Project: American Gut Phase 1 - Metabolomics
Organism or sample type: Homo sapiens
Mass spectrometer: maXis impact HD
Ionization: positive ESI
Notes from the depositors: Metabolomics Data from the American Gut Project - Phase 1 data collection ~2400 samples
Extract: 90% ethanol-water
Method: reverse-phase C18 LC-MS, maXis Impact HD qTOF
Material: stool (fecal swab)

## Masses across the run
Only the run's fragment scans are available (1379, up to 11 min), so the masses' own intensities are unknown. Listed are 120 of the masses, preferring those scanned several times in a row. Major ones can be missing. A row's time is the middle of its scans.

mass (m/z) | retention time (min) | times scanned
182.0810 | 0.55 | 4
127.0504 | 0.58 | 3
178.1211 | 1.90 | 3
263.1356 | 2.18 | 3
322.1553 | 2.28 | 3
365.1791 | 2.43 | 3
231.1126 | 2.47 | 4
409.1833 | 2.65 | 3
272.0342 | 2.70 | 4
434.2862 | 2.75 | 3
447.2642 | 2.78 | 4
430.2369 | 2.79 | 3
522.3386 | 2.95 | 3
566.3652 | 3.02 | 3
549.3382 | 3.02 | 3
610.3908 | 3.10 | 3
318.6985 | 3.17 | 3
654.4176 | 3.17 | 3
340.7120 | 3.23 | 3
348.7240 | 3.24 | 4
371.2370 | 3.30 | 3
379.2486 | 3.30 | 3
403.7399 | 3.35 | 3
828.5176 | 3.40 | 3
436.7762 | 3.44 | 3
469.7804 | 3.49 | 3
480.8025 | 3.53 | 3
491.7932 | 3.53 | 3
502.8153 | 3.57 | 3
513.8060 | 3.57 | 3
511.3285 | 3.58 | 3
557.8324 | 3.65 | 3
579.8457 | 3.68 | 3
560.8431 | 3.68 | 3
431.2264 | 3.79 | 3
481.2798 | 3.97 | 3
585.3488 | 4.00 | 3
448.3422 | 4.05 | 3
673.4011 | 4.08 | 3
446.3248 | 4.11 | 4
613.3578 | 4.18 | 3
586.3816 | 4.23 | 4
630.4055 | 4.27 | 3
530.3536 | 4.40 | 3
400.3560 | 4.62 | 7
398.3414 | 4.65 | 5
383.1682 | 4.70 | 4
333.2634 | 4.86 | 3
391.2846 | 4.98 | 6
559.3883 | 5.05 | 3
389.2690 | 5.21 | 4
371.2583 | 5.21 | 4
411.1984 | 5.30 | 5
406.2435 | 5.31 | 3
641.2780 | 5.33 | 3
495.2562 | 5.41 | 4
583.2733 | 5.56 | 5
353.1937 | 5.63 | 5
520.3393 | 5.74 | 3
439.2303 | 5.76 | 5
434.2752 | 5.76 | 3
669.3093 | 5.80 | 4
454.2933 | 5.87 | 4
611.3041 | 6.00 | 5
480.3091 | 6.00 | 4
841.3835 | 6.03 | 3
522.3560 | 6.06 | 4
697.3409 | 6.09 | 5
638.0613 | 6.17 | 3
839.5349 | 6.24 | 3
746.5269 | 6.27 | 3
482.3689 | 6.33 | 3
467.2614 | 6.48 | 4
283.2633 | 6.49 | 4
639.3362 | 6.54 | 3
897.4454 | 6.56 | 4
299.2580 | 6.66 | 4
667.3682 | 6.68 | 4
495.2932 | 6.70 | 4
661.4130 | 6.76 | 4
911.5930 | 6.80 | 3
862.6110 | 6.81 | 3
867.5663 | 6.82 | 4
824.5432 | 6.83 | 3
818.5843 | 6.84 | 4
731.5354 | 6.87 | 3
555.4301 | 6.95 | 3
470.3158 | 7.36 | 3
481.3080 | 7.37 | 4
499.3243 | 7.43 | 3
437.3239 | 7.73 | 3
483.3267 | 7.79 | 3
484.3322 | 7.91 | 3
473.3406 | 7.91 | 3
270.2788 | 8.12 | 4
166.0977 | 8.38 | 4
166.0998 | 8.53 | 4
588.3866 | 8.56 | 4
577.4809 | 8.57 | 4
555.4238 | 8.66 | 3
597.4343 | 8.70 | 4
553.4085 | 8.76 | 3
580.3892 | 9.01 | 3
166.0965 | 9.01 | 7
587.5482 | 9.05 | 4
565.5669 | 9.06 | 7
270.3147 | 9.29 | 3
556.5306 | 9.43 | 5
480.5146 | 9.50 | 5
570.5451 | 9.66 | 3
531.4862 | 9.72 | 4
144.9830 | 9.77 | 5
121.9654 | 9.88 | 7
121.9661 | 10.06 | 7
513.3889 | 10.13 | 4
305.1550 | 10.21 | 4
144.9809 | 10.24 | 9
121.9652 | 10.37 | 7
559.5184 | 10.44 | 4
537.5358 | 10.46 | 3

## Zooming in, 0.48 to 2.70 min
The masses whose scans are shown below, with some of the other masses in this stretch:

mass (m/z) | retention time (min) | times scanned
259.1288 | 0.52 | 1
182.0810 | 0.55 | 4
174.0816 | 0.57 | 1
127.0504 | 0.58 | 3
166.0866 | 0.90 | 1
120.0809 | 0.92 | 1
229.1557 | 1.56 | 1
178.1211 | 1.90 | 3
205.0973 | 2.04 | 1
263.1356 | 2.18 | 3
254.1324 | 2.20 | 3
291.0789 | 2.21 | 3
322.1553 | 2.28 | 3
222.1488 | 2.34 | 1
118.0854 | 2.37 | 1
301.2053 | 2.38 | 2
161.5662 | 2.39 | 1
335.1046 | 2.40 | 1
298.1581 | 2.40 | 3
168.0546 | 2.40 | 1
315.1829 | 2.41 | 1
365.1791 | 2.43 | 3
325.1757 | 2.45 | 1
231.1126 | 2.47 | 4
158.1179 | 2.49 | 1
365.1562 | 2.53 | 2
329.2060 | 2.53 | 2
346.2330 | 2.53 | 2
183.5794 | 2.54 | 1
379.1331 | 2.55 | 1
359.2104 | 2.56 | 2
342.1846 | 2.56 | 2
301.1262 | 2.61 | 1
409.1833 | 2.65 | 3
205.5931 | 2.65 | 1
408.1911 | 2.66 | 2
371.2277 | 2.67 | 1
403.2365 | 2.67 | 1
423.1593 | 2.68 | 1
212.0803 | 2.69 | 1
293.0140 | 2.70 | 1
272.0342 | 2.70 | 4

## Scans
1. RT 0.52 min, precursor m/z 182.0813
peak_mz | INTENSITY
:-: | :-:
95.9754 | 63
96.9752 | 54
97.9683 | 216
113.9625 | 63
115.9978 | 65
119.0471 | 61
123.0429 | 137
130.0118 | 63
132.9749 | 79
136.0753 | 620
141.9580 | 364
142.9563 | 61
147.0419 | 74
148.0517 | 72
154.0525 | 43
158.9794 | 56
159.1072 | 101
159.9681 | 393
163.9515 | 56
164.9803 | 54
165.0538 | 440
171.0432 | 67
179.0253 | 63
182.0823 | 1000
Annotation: Precursor loses NH3 to 165.0538, CH2O2 to 136.0753.

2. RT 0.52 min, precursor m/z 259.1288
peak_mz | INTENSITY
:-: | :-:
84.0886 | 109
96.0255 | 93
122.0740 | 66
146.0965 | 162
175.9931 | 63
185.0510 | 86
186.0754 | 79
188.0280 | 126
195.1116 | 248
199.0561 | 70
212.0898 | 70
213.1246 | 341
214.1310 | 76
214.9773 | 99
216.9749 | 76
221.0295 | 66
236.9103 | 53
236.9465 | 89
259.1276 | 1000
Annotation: Precursor loses CH2O2 + H2O to 195.1116.

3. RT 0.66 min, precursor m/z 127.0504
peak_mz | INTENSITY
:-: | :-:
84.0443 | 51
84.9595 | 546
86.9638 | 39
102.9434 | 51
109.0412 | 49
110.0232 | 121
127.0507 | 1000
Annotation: Ion formula C5H7N2O2+; adduct and structure open. This scan alone may not settle the call.

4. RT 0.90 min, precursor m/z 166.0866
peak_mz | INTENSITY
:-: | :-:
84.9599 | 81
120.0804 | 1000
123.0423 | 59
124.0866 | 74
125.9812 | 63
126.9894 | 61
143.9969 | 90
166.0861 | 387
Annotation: Tentatively Phenylalanine, NC(Cc1ccccc1)C(=O)O (C9H11NO2, [M+H]+). This scan alone may not settle the call.
Chance of each structure for C9H11NO2 [M+H]+:
- 70% Phenylalanine, NC(Cc1ccccc1)C(=O)O
- 30% none of these
Peak formulas, by exact mass:
- 166.0861: precursor
- 120.0804: C8H10N+

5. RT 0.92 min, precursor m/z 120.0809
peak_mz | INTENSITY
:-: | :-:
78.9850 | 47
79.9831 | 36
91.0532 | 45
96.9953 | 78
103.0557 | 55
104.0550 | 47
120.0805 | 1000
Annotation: Tentative composition C8H10N+.

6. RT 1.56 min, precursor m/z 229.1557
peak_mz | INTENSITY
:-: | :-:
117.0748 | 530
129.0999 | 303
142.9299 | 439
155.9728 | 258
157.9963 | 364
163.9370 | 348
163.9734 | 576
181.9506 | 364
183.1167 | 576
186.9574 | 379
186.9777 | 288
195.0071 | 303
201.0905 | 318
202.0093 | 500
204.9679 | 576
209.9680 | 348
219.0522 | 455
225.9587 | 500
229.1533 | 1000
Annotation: Tentative composition C11H21N2O3+. This scan alone may not settle the call. Much of the strong signal is not assigned to this ion.

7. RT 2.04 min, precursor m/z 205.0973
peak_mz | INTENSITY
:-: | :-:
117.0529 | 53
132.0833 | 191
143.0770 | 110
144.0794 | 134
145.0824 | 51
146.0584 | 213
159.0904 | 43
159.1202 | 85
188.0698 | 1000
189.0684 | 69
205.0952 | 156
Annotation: Likely Tryptophan, NC(Cc1c[nH]c2ccccc12)C(=O)O (C11H12N2O2, [M+H]+). This scan alone may not settle the call.
Chance of each structure for C11H12N2O2 [M+H]+:
- 72% Tryptophan, NC(Cc1c[nH]c2ccccc12)C(=O)O
- 28% none of these
Peak formulas, by exact mass:
- 205.0952: precursor
- 188.0698: C11H10NO2+
- 159.0904: C10H11N2+ tryptophan immonium

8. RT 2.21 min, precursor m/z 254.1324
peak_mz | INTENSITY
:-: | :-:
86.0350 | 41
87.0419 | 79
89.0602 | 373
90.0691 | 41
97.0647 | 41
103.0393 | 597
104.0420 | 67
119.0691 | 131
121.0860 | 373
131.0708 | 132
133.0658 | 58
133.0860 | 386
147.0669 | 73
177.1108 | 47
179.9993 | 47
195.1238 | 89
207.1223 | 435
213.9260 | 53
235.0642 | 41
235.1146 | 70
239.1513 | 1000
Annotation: Small ions: 119.0691 C5H11O3+.

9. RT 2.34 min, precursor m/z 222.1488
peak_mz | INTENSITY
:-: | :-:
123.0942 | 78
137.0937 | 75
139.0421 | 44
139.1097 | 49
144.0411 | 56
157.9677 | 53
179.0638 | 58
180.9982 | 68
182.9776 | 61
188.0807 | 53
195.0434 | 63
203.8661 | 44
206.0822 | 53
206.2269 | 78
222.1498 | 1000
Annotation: Tentative composition C13H20NO2+. This scan alone may not settle the call.

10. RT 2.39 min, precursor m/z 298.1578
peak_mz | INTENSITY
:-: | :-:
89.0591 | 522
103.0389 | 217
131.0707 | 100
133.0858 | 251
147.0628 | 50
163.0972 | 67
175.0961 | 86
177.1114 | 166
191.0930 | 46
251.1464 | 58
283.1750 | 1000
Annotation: Small ions: 89.0591 C4H9O2+. Commonly read as 89.0591 (polyethylene glycol unit), though other structures fit.

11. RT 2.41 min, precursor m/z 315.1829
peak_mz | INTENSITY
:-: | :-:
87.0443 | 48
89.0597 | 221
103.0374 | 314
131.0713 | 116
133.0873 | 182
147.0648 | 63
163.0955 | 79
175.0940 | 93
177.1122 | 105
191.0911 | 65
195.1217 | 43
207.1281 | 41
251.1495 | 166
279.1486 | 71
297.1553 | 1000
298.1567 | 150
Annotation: Reads as magnesium adduct ion (MgC15H31O3S+).

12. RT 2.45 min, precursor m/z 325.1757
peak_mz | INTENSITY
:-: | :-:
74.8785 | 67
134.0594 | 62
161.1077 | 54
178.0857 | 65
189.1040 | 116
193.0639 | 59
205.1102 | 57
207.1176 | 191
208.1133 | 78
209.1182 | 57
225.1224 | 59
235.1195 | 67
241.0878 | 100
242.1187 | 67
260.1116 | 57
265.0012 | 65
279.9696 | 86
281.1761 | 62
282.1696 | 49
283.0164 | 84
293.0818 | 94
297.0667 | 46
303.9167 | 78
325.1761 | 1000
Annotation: Tentative composition C16H25N2O5+. This scan alone may not settle the call.

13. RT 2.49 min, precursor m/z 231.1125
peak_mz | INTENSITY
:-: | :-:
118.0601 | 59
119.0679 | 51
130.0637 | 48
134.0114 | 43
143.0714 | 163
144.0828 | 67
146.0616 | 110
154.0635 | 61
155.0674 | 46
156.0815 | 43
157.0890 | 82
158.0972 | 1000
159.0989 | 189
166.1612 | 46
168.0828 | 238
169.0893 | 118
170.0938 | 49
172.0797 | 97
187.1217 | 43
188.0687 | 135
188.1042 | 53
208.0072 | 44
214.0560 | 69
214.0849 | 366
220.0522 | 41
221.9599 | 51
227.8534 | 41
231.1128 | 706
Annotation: Ion formula C13H15N2O2+; adduct and structure open. This scan alone may not settle the call.

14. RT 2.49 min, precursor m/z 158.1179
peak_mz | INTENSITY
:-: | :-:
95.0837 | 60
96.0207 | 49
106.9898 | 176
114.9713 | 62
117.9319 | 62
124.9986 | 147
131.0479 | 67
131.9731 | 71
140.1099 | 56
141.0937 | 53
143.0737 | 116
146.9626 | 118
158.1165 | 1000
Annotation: Tentative composition C8H16NO2+.

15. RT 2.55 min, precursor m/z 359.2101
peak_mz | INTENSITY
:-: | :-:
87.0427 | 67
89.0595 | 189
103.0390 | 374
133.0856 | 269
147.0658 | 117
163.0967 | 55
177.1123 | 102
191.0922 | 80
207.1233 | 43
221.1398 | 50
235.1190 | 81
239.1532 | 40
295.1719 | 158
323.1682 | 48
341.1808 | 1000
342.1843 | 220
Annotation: Reads as magnesium adduct ion (MgC17H35O4S+).

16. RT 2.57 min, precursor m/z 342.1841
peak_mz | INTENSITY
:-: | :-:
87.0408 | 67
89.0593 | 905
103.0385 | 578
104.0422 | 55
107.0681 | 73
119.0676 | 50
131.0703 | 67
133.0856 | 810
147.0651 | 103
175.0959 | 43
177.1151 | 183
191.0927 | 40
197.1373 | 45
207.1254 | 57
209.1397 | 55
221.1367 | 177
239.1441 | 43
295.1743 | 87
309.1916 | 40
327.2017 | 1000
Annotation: Reads as magnesium adduct ion (MgC18H28N3S+).

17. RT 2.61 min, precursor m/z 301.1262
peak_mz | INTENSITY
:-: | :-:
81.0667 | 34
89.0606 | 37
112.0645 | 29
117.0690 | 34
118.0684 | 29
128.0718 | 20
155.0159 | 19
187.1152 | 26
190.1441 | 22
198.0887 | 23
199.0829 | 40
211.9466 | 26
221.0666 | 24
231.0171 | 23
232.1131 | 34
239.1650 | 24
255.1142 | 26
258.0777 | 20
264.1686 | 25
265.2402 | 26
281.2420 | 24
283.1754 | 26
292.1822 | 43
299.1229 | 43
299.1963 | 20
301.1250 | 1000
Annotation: Tentative composition C12H22NaO7+. Another ion of the same compound would help confirm this.

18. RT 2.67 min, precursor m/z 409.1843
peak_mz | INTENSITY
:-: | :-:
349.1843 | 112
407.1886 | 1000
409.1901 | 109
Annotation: Tentative composition C16H34KO9+. Another ion of the same compound would help confirm this. Much of the strong signal is not assigned to this ion.

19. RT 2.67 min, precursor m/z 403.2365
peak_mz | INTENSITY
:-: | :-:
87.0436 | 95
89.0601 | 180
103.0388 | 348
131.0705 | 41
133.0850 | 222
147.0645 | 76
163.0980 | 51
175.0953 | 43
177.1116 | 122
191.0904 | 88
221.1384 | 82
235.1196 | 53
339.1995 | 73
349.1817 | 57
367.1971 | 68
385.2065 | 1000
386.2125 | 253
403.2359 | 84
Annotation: Reads as magnesium adduct ion (MgC14H36N4O6Na+).

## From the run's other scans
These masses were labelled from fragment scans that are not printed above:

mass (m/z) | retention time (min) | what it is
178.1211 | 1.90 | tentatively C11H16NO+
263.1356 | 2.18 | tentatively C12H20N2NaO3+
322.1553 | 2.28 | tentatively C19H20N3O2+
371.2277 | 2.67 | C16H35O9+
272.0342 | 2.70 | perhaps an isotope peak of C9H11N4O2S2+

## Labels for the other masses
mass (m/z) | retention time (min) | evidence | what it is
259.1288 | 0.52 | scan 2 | no label
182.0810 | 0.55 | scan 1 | no label
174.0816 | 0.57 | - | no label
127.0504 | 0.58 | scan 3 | probably C5H7N2O2+
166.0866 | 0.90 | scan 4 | tentatively Phenylalanine, C9H11NO2 [M+H]+
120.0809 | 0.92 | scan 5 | tentatively C8H10N+
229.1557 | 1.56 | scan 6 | tentatively C11H21N2O3+ (the spectrum may be mixed)
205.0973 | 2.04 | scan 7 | likely Tryptophan, C11H12N2O2 [M+H]+
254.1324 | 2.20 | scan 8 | no label
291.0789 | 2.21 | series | likely a PEG-type polymer or detergent, one of a series 44.026 Da apart in neutral mass
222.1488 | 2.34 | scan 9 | tentatively C13H20NO2+
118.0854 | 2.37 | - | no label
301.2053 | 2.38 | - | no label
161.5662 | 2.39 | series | likely a PEG-type polymer or detergent, one of a series 44.026 Da apart in neutral mass
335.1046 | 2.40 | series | likely a PEG-type polymer or detergent, one of a series 44.026 Da apart in neutral mass
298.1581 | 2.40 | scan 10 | no label
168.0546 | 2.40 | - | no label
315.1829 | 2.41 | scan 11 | probably a magnesium adduct ion, in a PEG-type series, so probably a contaminant
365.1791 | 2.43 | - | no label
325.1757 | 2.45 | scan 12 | tentatively C16H25N2O5+
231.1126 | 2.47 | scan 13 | probably C13H15N2O2+
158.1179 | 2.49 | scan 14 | tentatively C8H16NO2+
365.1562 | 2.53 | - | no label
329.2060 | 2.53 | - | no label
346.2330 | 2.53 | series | likely a PEG-type polymer or detergent, one of a series 44.026 Da apart in neutral mass
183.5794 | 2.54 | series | likely a PEG-type polymer or detergent, one of a series 44.026 Da apart in neutral mass
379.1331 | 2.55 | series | likely a PEG-type polymer or detergent, one of a series 44.026 Da apart in neutral mass
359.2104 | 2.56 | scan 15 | probably a magnesium adduct ion, in a PEG-type series, so probably a contaminant
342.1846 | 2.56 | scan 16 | probably a magnesium adduct ion
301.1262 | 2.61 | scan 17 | tentatively C12H22NaO7+
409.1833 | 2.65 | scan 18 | tentatively C16H34KO9+ (the spectrum may be mixed)
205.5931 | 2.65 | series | likely a PEG-type polymer or detergent, one of a series 44.026 Da apart in neutral mass
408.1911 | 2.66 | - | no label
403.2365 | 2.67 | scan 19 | probably a magnesium adduct ion, in a PEG-type series, so probably a contaminant
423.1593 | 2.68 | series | likely a PEG-type polymer or detergent, one of a series 44.026 Da apart in neutral mass
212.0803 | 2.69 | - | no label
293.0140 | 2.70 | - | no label